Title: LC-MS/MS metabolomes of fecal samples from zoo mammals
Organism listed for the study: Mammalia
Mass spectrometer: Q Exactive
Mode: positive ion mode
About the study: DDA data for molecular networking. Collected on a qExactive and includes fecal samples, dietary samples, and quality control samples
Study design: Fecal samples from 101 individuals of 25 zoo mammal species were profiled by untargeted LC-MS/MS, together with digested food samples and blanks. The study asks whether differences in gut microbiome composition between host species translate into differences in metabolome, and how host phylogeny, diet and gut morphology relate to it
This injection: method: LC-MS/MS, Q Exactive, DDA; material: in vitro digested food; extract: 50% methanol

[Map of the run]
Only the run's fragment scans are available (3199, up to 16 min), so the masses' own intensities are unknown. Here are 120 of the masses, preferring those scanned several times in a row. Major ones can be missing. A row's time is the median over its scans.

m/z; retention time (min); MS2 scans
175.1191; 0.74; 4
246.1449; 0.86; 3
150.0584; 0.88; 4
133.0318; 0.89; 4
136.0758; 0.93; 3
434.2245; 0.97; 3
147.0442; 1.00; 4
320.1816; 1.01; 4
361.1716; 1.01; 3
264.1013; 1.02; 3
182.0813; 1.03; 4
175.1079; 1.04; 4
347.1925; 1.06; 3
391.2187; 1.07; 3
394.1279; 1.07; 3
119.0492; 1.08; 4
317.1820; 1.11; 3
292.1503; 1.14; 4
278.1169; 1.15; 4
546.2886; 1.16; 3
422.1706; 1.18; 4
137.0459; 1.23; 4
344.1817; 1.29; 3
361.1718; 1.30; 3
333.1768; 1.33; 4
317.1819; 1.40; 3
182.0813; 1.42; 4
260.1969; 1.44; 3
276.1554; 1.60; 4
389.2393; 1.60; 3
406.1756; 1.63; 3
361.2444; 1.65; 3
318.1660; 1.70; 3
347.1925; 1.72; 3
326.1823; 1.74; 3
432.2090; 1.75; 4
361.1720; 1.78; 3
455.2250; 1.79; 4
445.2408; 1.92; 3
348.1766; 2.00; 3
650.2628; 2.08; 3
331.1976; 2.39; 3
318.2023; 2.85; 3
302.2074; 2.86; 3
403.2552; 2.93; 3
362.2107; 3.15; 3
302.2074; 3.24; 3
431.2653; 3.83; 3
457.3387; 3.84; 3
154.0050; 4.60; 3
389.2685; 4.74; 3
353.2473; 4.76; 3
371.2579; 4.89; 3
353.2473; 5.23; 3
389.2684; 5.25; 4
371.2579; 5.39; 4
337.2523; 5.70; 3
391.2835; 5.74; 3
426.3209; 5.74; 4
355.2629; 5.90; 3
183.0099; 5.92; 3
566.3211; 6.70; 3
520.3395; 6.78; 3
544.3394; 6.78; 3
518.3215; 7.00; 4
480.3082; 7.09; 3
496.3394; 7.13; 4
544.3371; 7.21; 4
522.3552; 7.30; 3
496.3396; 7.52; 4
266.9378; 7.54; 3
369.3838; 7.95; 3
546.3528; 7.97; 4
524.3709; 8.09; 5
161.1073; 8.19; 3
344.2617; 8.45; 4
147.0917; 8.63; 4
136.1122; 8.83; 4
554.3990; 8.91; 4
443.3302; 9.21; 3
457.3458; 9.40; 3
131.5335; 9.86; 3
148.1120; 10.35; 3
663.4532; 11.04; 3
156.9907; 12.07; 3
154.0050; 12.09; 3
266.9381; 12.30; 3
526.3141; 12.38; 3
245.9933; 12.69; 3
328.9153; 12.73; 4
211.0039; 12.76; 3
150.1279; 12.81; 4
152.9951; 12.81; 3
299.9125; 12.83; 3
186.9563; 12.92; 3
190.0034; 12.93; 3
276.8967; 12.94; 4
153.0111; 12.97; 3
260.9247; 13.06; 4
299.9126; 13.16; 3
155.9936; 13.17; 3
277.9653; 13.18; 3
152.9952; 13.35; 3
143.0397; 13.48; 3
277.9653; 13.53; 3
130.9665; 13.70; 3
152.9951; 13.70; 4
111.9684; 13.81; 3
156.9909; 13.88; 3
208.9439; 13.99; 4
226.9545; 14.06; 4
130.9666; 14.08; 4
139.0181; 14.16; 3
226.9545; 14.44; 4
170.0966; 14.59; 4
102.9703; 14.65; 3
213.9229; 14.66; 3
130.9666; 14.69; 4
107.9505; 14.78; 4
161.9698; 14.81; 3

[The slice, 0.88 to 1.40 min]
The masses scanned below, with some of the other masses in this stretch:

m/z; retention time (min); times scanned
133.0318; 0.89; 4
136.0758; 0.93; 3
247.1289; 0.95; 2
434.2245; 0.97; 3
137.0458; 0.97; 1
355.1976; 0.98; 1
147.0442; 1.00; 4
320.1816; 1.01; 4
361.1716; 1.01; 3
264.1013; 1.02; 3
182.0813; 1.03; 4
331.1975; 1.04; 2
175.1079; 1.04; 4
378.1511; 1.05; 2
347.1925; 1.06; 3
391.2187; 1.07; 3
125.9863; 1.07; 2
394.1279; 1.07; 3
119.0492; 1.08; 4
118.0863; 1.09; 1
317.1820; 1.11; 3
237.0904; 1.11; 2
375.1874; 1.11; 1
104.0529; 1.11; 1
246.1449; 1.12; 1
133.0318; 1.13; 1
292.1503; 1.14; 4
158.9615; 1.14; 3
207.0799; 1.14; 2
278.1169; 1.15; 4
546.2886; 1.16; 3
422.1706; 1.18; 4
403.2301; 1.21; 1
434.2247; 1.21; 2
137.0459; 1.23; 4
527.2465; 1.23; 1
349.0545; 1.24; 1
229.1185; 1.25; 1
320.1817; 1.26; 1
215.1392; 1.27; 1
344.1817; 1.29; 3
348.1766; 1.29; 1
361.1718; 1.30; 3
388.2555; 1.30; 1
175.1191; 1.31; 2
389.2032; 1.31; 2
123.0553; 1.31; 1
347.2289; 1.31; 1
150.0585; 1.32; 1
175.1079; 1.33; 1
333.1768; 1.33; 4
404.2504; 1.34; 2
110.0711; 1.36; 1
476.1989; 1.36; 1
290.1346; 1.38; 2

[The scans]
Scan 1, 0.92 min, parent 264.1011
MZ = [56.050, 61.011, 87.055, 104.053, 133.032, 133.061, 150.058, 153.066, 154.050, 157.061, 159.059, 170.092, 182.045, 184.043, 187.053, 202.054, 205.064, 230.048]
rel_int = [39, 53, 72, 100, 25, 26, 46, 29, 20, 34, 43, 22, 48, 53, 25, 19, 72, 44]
C9H18N3O4S+; most likely C9H17N3O4S as [M+H]+. No structure assigned.
Structure candidates for C9H17N3O4S [M+H]+, most likely first:
  Asn-Met, CSCCC(NC(=O)C(N)CC(N)=O)C(=O)O: 47%
  something else: 53%
Peak formulas, by exact mass:
  m/z 56.050 C3H6N+
  m/z 61.011 C2H5S+
  m/z 87.055 C3H7N2O+
  m/z 104.053 C4H10NS+
  m/z 133.032 C5H9O2S+
  m/z 133.061 C4H9N2O3+
  m/z 150.058 C5H12NO2S+
  m/z 153.066 C7H9N2O2+
  m/z 154.050 C7H8NO3+
  m/z 157.061 C6H9N2O3+
  m/z 159.059 C6H11N2OS+
  m/z 170.092 C7H12N3O2+ loss of C2H6O2S
  m/z 184.043 C8H10NO2S+
  m/z 187.053 C7H11N2O2S+ loss of C2H7NO2
  m/z 202.054 C8H12NO3S+ loss of CH6N2O
  m/z 205.064 C7H13N2O3S+ loss of C2H5NO

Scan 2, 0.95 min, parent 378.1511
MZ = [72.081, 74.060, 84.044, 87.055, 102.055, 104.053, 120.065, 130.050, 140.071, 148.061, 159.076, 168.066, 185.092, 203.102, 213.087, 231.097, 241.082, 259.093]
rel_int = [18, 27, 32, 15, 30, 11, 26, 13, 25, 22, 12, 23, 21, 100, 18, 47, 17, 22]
Tentatively Thr-Glu-Glu, CC(O)C(N)C(=O)NC(CCC(=O)O)C(=O)NC(CCC(=O)O)C(=O)O or a related isomer (C14H23N3O9, [M+H]+).
Structure candidates for C14H23N3O9 [M+H]+, most likely first:
  Thr-Glu-Glu, CC(O)C(N)C(=O)NC(CCC(=O)O)C(=O)NC(CCC(=O)O)C(=O)O: 35%
  something else: 65%
Peak formulas, by exact mass:
  m/z 72.081 C4H10N+
  m/z 74.060 C3H8NO+
  m/z 84.044 C4H6NO+
  m/z 87.055 C3H7N2O+
  m/z 102.055 C4H8NO2+
  m/z 120.065 C4H10NO3+
  m/z 130.050 C5H8NO3+
  m/z 140.071 C7H10NO2+
  m/z 148.061 C5H10NO4+
  m/z 159.076 C6H11N2O3+
  m/z 168.066 C8H10NO3+
  m/z 185.092 C8H13N2O3+
  m/z 203.102 C8H15N2O4+
  m/z 213.087 C9H13N2O4+
  m/z 231.097 C9H15N2O5+
  m/z 241.082 C10H13N2O5+
  m/z 259.093 C10H15N2O6+

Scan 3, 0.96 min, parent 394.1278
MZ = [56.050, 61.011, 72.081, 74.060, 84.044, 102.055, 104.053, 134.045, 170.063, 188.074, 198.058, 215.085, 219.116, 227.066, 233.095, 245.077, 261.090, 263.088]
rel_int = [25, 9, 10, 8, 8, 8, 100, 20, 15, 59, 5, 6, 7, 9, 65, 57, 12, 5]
C14H24N3O8S+; most likely C14H23N3O8S as [M+H]+. No structure assigned.
Structure candidates for C14H23N3O8S [M+H]+, most likely first:
  Met-Glu-Asp, CSCCC(N)C(=O)NC(CCC(=O)O)C(=O)NC(CC(=O)O)C(=O)O: 47%
  something else: 53%
Peak formulas, by exact mass:
  m/z 56.050 C3H6N+
  m/z 61.011 C2H5S+
  m/z 72.081 C4H10N+
  m/z 74.060 C3H8NO+
  m/z 84.044 C4H6NO+
  m/z 102.055 C4H8NO2+
  m/z 104.053 C4H10NS+
  m/z 134.045 C4H8NO4+
  m/z 170.063 C8H12NOS+
  m/z 188.074 C8H14NO2S+
  m/z 198.058 C9H12NO2S+
  m/z 215.085 C9H15N2O2S+
  m/z 219.116 C9H19N2O2S+
  m/z 227.066 C9H11N2O5+
  m/z 233.095 C9H17N2O3S+
  m/z 245.077 C9H13N2O6+
  m/z 261.090 C10H17N2O4S+
  m/z 263.088 C9H15N2O7+

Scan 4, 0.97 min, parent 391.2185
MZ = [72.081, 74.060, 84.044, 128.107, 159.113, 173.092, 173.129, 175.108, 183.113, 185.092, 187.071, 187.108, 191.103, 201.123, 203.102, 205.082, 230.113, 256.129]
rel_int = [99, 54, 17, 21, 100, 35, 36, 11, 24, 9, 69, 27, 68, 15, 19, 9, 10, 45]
C16H31N4O7+; most likely C16H30N4O7 as [M+H]+. No structure assigned. Likely class: Polypeptides.
Structure candidates for C16H30N4O7 [M+H]+, most likely first:
  CC(NC(=O)C(NC(=O)C(NC(=O)C(N)C(C)C)C(C)O)C(C)O)C(=O)O (in silico): 12%
  something else: 88%
Peak formulas, by exact mass:
  m/z 72.081 C4H10N+
  m/z 74.060 C3H8NO+
  m/z 84.044 C4H6NO+
  m/z 128.107 C7H14NO+
  m/z 159.113 C7H15N2O2+
  m/z 173.092 C7H13N2O3+
  m/z 173.129 C8H17N2O2+
  m/z 175.108 C7H15N2O3+
  m/z 183.113 C9H15N2O2+
  m/z 185.092 C8H13N2O3+
  m/z 187.071 C7H11N2O4+
  m/z 187.108 C8H15N2O3+
  m/z 191.103 C7H15N2O4+
  m/z 201.123 C9H17N2O3+
  m/z 203.102 C8H15N2O4+
  m/z 205.082 C7H13N2O5+
  m/z 230.113 C9H16N3O4+
  m/z 256.129 C11H18N3O4+

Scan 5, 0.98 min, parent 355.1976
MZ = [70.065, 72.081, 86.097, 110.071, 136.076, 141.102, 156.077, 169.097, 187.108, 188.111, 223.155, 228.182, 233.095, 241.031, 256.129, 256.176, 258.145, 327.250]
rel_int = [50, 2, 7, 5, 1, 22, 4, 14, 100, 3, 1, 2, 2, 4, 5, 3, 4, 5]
C16H27N4O5+; most likely C16H26N4O5 as [M+H]+. No structure assigned. Likely class: Polypeptides.
Structure candidates for C16H26N4O5 [M+H]+, most likely first:
  CC(N)C(=O)N1CCCC1C(=O)N1CCCC1C(=O)NC(C)C(=O)O (in silico): 21%
  something else: 79%
Peak formulas, by exact mass:
  m/z 70.065 C4H8N+
  m/z 86.097 C5H12N+
  m/z 110.071 C5H8N3+
  m/z 141.102 C7H13N2O+
  m/z 156.077 C6H10N3O2+
  m/z 169.097 C8H13N2O2+
  m/z 187.108 C8H15N2O3+
  m/z 256.129 C11H18N3O4+ loss of C5H9NO

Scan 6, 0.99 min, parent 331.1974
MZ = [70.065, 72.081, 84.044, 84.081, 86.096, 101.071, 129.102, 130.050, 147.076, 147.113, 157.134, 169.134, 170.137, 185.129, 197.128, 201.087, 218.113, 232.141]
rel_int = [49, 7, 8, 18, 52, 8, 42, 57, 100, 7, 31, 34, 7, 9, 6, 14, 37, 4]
C14H27N4O5+; most likely C14H26N4O5 as [M+H]+. No structure assigned.
Structure candidates for C14H26N4O5 [M+H]+, most likely first:
  Ala-Leu-Gln, CC(C)CC(NC(=O)C(C)N)C(=O)NC(CCC(N)=O)C(=O)O: 25%
  Ala-Ile-Gln, CCC(C)C(NC(=O)C(C)N)C(=O)NC(CCC(N)=O)C(=O)O: 11%
  something else: 64%
Peak formulas, by exact mass:
  m/z 70.065 C4H8N+
  m/z 72.081 C4H10N+
  m/z 84.044 C4H6NO+
  m/z 84.081 C5H10N+
  m/z 86.096 C5H12N+
  m/z 101.071 C4H9N2O+
  m/z 129.102 C6H13N2O+
  m/z 130.050 C5H8NO3+
  m/z 147.076 C5H11N2O3+
  m/z 147.113 C6H15N2O2+
  m/z 157.134 C8H17N2O+
  m/z 169.134 C9H17N2O+
  m/z 185.129 C9H17N2O2+
  m/z 197.128 C10H17N2O2+
  m/z 201.087 C8H13N2O4+
  m/z 218.113 C8H16N3O4+

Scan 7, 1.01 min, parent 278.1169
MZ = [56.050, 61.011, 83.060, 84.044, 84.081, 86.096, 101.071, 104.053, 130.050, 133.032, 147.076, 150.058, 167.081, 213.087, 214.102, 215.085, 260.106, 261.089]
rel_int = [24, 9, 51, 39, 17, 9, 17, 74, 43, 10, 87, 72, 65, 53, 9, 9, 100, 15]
C10H20N3O4S+; most likely C10H19N3O4S as [M+H]+. No structure assigned.
Structure candidates for C10H19N3O4S [M+H]+, most likely first:
  Gln-Met, CSCCC(NC(=O)C(N)CCC(N)=O)C(=O)O: 23%
  something else: 77%
Peak formulas, by exact mass:
  m/z 56.050 C3H6N+
  m/z 61.011 C2H5S+
  m/z 83.060 C4H7N2+
  m/z 84.044 C4H6NO+
  m/z 84.081 C5H10N+
  m/z 86.096 C5H12N+
  m/z 101.071 C4H9N2O+
  m/z 104.053 C4H10NS+
  m/z 130.050 C5H8NO3+
  m/z 133.032 C5H9O2S+
  m/z 147.076 C5H11N2O3+
  m/z 150.058 C5H12NO2S+
  m/z 167.081 C8H11N2O2+
  m/z 213.087 C9H13N2O4+
  m/z 214.102 C9H16N3OS+ loss of CH2O2 + H2O
  m/z 215.085 C9H15N2O2S+ loss of CH5NO2
  m/z 260.106 C10H18N3O3S+ loss of H2O

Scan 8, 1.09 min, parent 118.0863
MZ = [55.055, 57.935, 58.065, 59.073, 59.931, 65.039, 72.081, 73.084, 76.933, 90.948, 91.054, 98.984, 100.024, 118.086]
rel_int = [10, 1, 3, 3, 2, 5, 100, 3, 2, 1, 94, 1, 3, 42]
Ion formula C5H12NO2+; adduct and structure open. Possibly formed in the source.
Peak formulas, by exact mass:
  m/z 55.055 C4H7+ loss of CH5NO2
  m/z 65.039 C5H5+ loss of 2 H2O + NH3
  m/z 72.081 C4H10N+ loss of CH2O2
  m/z 118.086 precursor

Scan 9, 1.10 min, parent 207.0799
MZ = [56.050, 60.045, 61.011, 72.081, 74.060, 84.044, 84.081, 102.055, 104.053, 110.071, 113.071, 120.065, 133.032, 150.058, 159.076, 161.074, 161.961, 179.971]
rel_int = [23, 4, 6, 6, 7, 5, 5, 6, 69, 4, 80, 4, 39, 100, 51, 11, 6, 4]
C7H14N2O3S, seen as [M+H]+. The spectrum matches Glycyl-dl-methionine, C(N)C(=O)NC(CCSC)C(=O)O (MSI level 2).
Peak formulas, by exact mass:
  m/z 56.050 C3H6N+
  m/z 60.045 C2H6NO+
  m/z 61.011 C2H5S+
  m/z 72.081 C4H10N+
  m/z 74.060 C3H8NO+
  m/z 84.044 C4H6NO+
  m/z 84.081 C5H10N+
  m/z 102.055 C4H8NO2+
  m/z 104.053 C4H10NS+
  m/z 113.071 C5H9N2O+ loss of C2H6O2S
  m/z 133.032 C5H9O2S+ (*C(CCSC)C(=O)O)
  m/z 150.058 C5H12NO2S+ (*NC(CCSC)C(=O)O)
  m/z 159.076 C6H11N2O3+ loss of CH4S
  m/z 161.074 C6H13N2OS+ loss of CH2O2

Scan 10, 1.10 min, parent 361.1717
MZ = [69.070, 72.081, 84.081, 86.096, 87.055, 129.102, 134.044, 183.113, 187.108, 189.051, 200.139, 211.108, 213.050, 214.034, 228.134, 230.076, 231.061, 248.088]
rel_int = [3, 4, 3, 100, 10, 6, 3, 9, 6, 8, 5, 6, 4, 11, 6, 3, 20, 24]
C14H25N4O7+; most likely C14H24N4O7 as [M+H]+. No structure assigned. Likely class: Polypeptides.
Structure candidates for C14H24N4O7 [M+H]+, most likely first:
  Leu-Asn-Asp, CC(C)CC(N)C(=O)NC(CC(N)=O)C(=O)NC(CC(=O)O)C(=O)O: 11%
  Ile-Asn-Asp, CCC(C)C(N)C(=O)NC(CC(N)=O)C(=O)NC(CC(=O)O)C(=O)O: 6%
  something else: 83%
Peak formulas, by exact mass:
  m/z 72.081 C4H10N+
  m/z 86.096 C5H12N+
  m/z 87.055 C3H7N2O+
  m/z 129.102 C6H13N2O+
  m/z 183.113 C9H15N2O2+
  m/z 187.108 C8H15N2O3+
  m/z 189.051 C6H9N2O5+
  m/z 200.139 C9H18N3O2+
  m/z 211.108 C10H15N2O3+
  m/z 213.050 C8H9N2O5+
  m/z 214.034 C8H8NO6+
  m/z 228.134 C10H18N3O3+
  m/z 231.061 C8H11N2O6+
  m/z 248.088 C8H14N3O6+

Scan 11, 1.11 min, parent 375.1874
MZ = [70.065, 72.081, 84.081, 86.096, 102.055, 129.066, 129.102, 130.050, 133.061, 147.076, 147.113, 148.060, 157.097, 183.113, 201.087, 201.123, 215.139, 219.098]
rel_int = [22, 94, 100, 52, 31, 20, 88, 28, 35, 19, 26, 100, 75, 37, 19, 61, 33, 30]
Best ion formula, uncertain: C15H27N4O7+.
Structure candidates for C15H26N4O7 [M+H]+, most likely first:
  CC(NC(=O)C(NC(=O)CN)C(C)C)C(=O)NC(CCC(=O)O)C(=O)O: 22%
  Val-Glu-Gln, CC(C)C(N)C(=O)NC(CCC(=O)O)C(=O)NC(CCC(N)=O)C(=O)O: 8%
  Val-Gln-Glu, CC(C)C(N)C(=O)NC(CCC(N)=O)C(=O)NC(CCC(=O)O)C(=O)O: 6%
  CC(NC(=O)CNC(=O)C(N)C(C)C)C(=O)NC(CCC(=O)O)C(=O)O (in silico): 3%
  something else: 61%
Peak formulas, by exact mass:
  m/z 70.065 C4H8N+
  m/z 72.081 C4H10N+
  m/z 84.081 C5H10N+
  m/z 86.096 C5H12N+
  m/z 102.055 C4H8NO2+
  m/z 129.066 C5H9N2O2+
  m/z 129.102 C6H13N2O+
  m/z 130.050 C5H8NO3+
  m/z 133.061 C4H9N2O3+
  m/z 147.076 C5H11N2O3+
  m/z 147.113 C6H15N2O2+
  m/z 148.060 C5H10NO4+
  m/z 157.097 C7H13N2O2+
  m/z 183.113 C9H15N2O2+
  m/z 201.087 C8H13N2O4+
  m/z 201.123 C9H17N2O3+
  m/z 215.139 C10H19N2O3+
  m/z 219.098 C8H15N2O5+

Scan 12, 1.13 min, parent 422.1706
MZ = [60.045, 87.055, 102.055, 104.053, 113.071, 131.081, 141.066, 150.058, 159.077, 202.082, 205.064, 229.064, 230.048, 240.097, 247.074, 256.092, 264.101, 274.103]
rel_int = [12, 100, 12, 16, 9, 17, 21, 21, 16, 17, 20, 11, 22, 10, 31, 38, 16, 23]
C15H28N5O7S+; most likely C15H27N5O7S as [M+H]+. No structure assigned. Likely class: Polypeptides.
Structure candidates for C15H27N5O7S [M+H]+, most likely first:
  CSCCC(NC(=O)C(CC(N)=O)NC(=O)C(CO)NC(=O)C(C)N)C(=O)O (in silico): 21%
  something else: 79%
Peak formulas, by exact mass:
  m/z 60.045 C2H6NO+
  m/z 87.055 C3H7N2O+
  m/z 102.055 C4H8NO2+
  m/z 104.053 C4H10NS+
  m/z 113.071 C5H9N2O+
  m/z 131.081 C5H11N2O2+
  m/z 141.066 C6H9N2O2+
  m/z 150.058 C5H12NO2S+
  m/z 159.077 C6H11N2O3+
  m/z 202.082 C7H12N3O4+
  m/z 229.064 C9H13N2O3S+
  m/z 230.048 C9H12NO4S+
  m/z 240.097 C10H14N3O4+
  m/z 247.074 C9H15N2O4S+
  m/z 256.092 C10H14N3O5+
  m/z 264.101 C9H18N3O4S+
  m/z 274.103 C10H16N3O6+

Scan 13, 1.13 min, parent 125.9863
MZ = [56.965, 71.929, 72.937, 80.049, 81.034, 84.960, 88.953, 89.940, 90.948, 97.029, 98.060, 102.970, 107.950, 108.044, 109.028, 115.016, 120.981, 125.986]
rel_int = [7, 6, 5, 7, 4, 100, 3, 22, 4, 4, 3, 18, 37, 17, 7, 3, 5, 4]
Likely inorganic or metal-containing ion.

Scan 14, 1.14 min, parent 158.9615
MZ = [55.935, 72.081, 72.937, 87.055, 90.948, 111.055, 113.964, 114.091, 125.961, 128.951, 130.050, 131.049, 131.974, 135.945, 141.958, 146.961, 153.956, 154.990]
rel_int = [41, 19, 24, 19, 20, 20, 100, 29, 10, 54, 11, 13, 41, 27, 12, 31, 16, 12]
Likely salt cluster ion.

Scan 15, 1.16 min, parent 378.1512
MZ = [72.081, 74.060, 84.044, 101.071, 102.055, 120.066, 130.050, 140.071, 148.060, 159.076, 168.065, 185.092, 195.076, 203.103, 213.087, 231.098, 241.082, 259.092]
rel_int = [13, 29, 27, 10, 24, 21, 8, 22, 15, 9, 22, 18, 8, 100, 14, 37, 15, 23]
Tentatively Thr-Glu-Glu, CC(O)C(N)C(=O)NC(CCC(=O)O)C(=O)NC(CCC(=O)O)C(=O)O or a related isomer (C14H23N3O9, [M+H]+).
Structure candidates for C14H23N3O9 [M+H]+, most likely first:
  Thr-Glu-Glu, CC(O)C(N)C(=O)NC(CCC(=O)O)C(=O)NC(CCC(=O)O)C(=O)O: 35%
  something else: 65%
Peak formulas, by exact mass:
  m/z 72.081 C4H10N+
  m/z 74.060 C3H8NO+
  m/z 84.044 C4H6NO+
  m/z 101.071 C4H9N2O+
  m/z 102.055 C4H8NO2+
  m/z 120.066 C4H10NO3+
  m/z 130.050 C5H8NO3+
  m/z 140.071 C7H10NO2+
  m/z 148.060 C5H10NO4+
  m/z 159.076 C6H11N2O3+
  m/z 168.065 C8H10NO3+
  m/z 185.092 C8H13N2O3+
  m/z 195.076 C9H11N2O3+
  m/z 203.103 C8H15N2O4+
  m/z 213.087 C9H13N2O4+
  m/z 231.098 C9H15N2O5+
  m/z 241.082 C10H13N2O5+
  m/z 259.092 C10H15N2O6+

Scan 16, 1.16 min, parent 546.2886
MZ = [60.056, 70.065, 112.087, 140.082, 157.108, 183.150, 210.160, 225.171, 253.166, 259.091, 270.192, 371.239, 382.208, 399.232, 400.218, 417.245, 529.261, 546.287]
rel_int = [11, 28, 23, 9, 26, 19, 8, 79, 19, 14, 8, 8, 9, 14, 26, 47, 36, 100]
Ion formula C22H40N7O9+; adduct and structure open.
Peak formulas, by exact mass:
  m/z 70.065 C4H8N+
  m/z 112.087 C5H10N3+
  m/z 140.082 C6H10N3O+
  m/z 157.108 C6H13N4O+
  m/z 183.150 C10H19N2O+
  m/z 210.160 C11H20N3O+
  m/z 225.171 C11H21N4O+
  m/z 253.166 C12H21N4O2+
  m/z 259.091 C10H15N2O6+
  m/z 270.192 C12H24N5O2+
  m/z 400.218 C17H30N5O6+
  m/z 417.245 C17H33N6O6+
  m/z 529.261 C22H37N6O9+ loss of NH3
  m/z 546.287 precursor

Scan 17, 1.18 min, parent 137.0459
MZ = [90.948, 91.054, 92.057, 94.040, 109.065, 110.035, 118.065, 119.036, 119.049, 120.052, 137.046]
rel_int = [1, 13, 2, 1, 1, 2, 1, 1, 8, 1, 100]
Ion formula C5H5N4O+; adduct and structure open.

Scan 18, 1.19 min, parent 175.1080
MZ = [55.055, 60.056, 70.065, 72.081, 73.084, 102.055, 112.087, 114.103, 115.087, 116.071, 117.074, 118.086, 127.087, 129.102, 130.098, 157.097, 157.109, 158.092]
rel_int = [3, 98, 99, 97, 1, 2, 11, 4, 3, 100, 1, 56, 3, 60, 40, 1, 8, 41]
Tentatively Gly-Val, CC(C)C(NC(=O)CN)C(=O)O or a related isomer (C7H14N2O3, [M+H]+).
Peak formulas, by exact mass:
  m/z 70.065 C4H8N+
  m/z 72.081 C4H10N+
  m/z 116.071 C5H10NO2+ loss of C2H5NO
  m/z 118.086 C5H12NO2+ loss of C2H3NO
  m/z 129.102 C6H13N2O+ loss of CH2O2

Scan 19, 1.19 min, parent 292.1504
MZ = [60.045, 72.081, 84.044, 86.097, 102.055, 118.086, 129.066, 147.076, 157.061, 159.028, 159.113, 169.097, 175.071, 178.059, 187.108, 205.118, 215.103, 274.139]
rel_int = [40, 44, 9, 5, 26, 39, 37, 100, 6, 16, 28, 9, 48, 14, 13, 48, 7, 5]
Tentatively Ser-Ser-Val, CC(C)C(NC(=O)C(CO)NC(=O)C(N)CO)C(=O)O or a related isomer (C11H21N3O6, [M+H]+).
Structure candidates for C11H21N3O6 [M+H]+, most likely first:
  Ser-Ser-Val, CC(C)C(NC(=O)C(CO)NC(=O)C(N)CO)C(=O)O: 39%
  something else: 61%
Peak formulas, by exact mass:
  m/z 60.045 C2H6NO+
  m/z 72.081 C4H10N+
  m/z 84.044 C4H6NO+
  m/z 86.097 C5H12N+
  m/z 102.055 C4H8NO2+
  m/z 118.086 C5H12NO2+
  m/z 129.066 C5H9N2O2+
  m/z 147.076 C5H11N2O3+
  m/z 157.061 C6H9N2O3+
  m/z 159.113 C7H15N2O2+
  m/z 169.097 C8H13N2O2+
  m/z 175.071 C6H11N2O4+
  m/z 187.108 C8H15N2O3+
  m/z 205.118 C8H17N2O4+ loss of C3H5NO2
  m/z 215.103 C9H15N2O4+ loss of C2H7NO2
  m/z 274.139 C11H20N3O5+ loss of H2O

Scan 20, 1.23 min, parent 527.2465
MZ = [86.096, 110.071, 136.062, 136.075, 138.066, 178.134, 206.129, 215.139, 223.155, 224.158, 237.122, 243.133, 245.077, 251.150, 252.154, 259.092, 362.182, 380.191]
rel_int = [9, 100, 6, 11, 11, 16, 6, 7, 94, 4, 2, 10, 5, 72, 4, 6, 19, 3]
Best ion formula, uncertain: C22H35N6O9+. Likely class: Polypeptides.
Peak formulas, by exact mass:
  m/z 86.096 C5H12N+
  m/z 110.071 C5H8N3+
  m/z 136.062 C5H6N5+
  m/z 136.075 C8H10NO+
  m/z 138.066 C6H8N3O+
  m/z 178.134 C10H16N3+
  m/z 206.129 C11H16N3O+
  m/z 215.139 C10H19N2O3+
  m/z 223.155 C11H19N4O+
  m/z 243.133 C11H19N2O4+
  m/z 245.077 C9H13N2O6+
  m/z 251.150 C12H19N4O2+
  m/z 259.092 C10H15N2O6+

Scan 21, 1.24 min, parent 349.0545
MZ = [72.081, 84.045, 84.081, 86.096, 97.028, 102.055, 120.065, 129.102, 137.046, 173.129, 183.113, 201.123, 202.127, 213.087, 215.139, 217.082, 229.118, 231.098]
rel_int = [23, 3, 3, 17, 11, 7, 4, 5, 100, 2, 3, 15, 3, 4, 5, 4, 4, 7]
[M+H]+ of C10H13N4O8P; best candidate, uncertain: Inosine-5'-monophosphate, O=c1nc[nH]c2c1ncn2C1OC(COP(=O)(O)O)C(O)C1O.
Structure candidates for C10H13N4O8P [M+H]+, most likely first:
  Inosine-5'-monophosphate, O=c1nc[nH]c2c1ncn2C1OC(COP(=O)(O)O)C(O)C1O: 56%
  inosine 3'-monophosphate, O=P(O)(O)OC1C(CO)OC(n2cnc3c(O)ncnc32)C1O: 8%
  O=P(O)(O)OCC1OC(n2cnc3nc(O)ncc32)C(O)C1O: 7%
  Inosine 2'-phosphate, O=c1nc[nH]c2c1ncn2C1OC(CO)C(O)C1OP(=O)(O)O: 6%
  something else: 23%
Peak formulas, by exact mass:
  m/z 72.081 C4H10N+
  m/z 97.028 C5H5O2+
  m/z 102.055 C4H8NO2+
  m/z 137.046 C5H5N4O+
  m/z 213.087 C9H13N2O4+
  m/z 217.082 C8H13N2O5+

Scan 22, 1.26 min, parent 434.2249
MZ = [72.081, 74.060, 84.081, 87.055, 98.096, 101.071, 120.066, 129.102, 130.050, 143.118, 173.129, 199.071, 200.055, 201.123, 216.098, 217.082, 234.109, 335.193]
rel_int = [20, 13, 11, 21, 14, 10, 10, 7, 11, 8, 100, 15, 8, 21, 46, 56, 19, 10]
C17H32N5O8+; most likely C17H31N5O8 as [M+H]+. No structure assigned. Likely class: Polypeptides.
Structure candidates for C17H31N5O8 [M+H]+, most likely first:
  CC(C)C(NC(=O)C(N)C(C)O)C(=O)NC(CC(N)=O)C(=O)NC(C(=O)O)C(C)O (in silico): 17%
  something else: 83%
Peak formulas, by exact mass:
  m/z 72.081 C4H10N+
  m/z 74.060 C3H8NO+
  m/z 84.081 C5H10N+
  m/z 87.055 C3H7N2O+
  m/z 98.096 C6H12N+
  m/z 101.071 C4H9N2O+
  m/z 120.066 C4H10NO3+
  m/z 129.102 C6H13N2O+
  m/z 130.050 C5H8NO3+
  m/z 143.118 C7H15N2O+
  m/z 173.129 C8H17N2O2+
  m/z 199.071 C8H11N2O4+
  m/z 200.055 C8H10NO5+
  m/z 201.123 C9H17N2O3+
  m/z 216.098 C8H14N3O4+
  m/z 217.082 C8H13N2O5+
  m/z 234.109 C8H16N3O5+
  m/z 335.193 C13H27N4O6+ loss of C4H5NO2

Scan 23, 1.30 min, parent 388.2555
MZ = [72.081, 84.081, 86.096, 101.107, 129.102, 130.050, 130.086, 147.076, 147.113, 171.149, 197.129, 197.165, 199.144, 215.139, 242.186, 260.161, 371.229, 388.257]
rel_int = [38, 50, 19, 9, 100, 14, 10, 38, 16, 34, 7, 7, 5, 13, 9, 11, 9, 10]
C17H34N5O5+; most likely C17H33N5O5 as [M+H]+. No structure assigned. Likely class: Polypeptides.
Structure candidates for C17H33N5O5 [M+H]+, most likely first:
  Lys-Leu-Gln, CC(C)CC(NC(=O)C(N)CCCCN)C(=O)NC(CCC(N)=O)C(=O)O: 14%
  Lys-Ile-Gln, CCC(C)C(NC(=O)C(N)CCCCN)C(=O)NC(CCC(N)=O)C(=O)O: 4%
  something else: 82%
Peak formulas, by exact mass:
  m/z 72.081 C4H10N+
  m/z 84.081 C5H10N+
  m/z 86.096 C5H12N+
  m/z 101.107 C5H13N2+
  m/z 129.102 C6H13N2O+
  m/z 130.050 C5H8NO3+
  m/z 130.086 C6H12NO2+
  m/z 147.076 C5H11N2O3+
  m/z 147.113 C6H15N2O2+
  m/z 171.149 C9H19N2O+
  m/z 197.129 C10H17N2O2+
  m/z 197.165 C11H21N2O+
  m/z 199.144 C10H19N2O2+
  m/z 215.139 C10H19N2O3+
  m/z 242.186 C12H24N3O2+
  m/z 260.161 C11H22N3O4+
  m/z 371.229 C17H31N4O5+ loss of NH3
  m/z 388.257 precursor

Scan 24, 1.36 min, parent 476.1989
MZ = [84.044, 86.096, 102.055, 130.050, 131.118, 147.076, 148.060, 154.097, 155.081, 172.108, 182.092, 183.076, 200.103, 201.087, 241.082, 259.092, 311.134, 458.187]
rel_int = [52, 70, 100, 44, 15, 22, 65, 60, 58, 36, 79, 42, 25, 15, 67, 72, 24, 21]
Precursor loses H2O to 458.187. Candidate ion formulas, none certain: C18H30N5O10+ 0.66. Top candidate: [M+H]+ of C18H29N5O10. Under C18H30N5O10+: fragments: 458.187 C18H28N5O9+, 259.092 C10H15N2O6+, 241.082 C10H13N2O5+, 201.087 C8H13N2O4+, 200.103 C8H14N3O3+, 183.076 C8H11N2O3+, 182.092 C8H12N3O2+, 172.108 C7H14N3O2+, 155.081 C7H11N2O2+, 154.097 C7H12N3O+, 148.060 C5H10NO4+, 147.076 C5H11N2O3+, 131.118 C6H15N2O+, 130.050 C5H8NO3+, 102.055 C4H8NO2+, 86.096 C5H12N+, 84.044 C4H6NO+. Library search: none.

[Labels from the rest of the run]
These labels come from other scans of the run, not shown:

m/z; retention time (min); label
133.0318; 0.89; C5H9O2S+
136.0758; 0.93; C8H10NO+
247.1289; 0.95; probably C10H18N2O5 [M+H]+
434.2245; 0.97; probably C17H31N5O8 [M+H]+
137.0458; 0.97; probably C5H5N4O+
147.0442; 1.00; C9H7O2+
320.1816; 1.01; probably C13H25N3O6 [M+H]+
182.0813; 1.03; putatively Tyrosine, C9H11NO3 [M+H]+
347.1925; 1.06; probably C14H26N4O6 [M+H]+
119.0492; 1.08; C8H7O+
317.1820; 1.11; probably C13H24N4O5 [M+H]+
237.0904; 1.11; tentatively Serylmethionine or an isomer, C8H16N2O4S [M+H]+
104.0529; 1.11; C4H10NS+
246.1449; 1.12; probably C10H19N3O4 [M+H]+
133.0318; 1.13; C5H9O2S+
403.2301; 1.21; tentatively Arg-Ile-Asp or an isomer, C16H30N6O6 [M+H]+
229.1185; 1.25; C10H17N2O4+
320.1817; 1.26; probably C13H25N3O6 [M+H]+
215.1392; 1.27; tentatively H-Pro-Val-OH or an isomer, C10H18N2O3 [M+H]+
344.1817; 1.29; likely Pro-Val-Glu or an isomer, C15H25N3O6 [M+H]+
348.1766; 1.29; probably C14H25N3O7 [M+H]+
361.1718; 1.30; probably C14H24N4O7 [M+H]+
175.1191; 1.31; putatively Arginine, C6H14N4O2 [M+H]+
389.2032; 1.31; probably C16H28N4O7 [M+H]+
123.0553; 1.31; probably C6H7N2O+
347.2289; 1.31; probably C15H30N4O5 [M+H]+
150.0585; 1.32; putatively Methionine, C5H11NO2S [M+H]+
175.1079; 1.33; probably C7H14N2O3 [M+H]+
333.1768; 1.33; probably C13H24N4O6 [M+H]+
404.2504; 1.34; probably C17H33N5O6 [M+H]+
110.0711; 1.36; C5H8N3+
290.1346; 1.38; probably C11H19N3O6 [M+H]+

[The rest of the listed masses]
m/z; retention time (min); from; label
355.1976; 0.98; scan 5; probably C16H26N4O5 [M+H]+
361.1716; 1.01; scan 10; probably C14H24N4O7 [M+H]+
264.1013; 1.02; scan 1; probably C9H17N3O4S [M+H]+
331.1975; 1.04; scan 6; probably C14H26N4O5 [M+H]+
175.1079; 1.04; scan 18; tentatively Gly-Val or an isomer, C7H14N2O3 [M+H]+
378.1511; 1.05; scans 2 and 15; tentatively Thr-Glu-Glu or an isomer, C14H23N3O9 [M+H]+
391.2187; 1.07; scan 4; probably C16H30N4O7 [M+H]+
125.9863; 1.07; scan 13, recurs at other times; probably an inorganic or metal-containing ion (perhaps background, or a peak's tail)
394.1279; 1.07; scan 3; probably C14H23N3O8S [M+H]+
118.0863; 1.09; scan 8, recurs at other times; C5H12NO2+ (perhaps background, or a peak's tail)
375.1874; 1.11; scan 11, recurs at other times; tentatively C15H27N4O7+ (perhaps background, or a peak's tail)
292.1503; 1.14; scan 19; tentatively Ser-Ser-Val or an isomer, C11H21N3O6 [M+H]+
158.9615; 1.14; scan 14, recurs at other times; probably a salt cluster ion (perhaps background, or a peak's tail)
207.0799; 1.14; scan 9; putatively Glycyl-dl-methionine, C7H14N2O3S [M+H]+
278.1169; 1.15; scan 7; probably C10H19N3O4S [M+H]+
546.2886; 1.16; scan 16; C22H40N7O9+
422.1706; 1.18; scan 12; probably C15H27N5O7S [M+H]+
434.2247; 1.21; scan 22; probably C17H31N5O8 [M+H]+
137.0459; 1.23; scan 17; probably C5H5N4O+
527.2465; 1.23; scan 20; tentatively C22H35N6O9+
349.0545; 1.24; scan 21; tentatively Inosine-5'-monophosphate, C10H13N4O8P [M+H]+
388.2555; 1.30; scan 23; probably C17H33N5O5 [M+H]+
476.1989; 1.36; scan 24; unassigned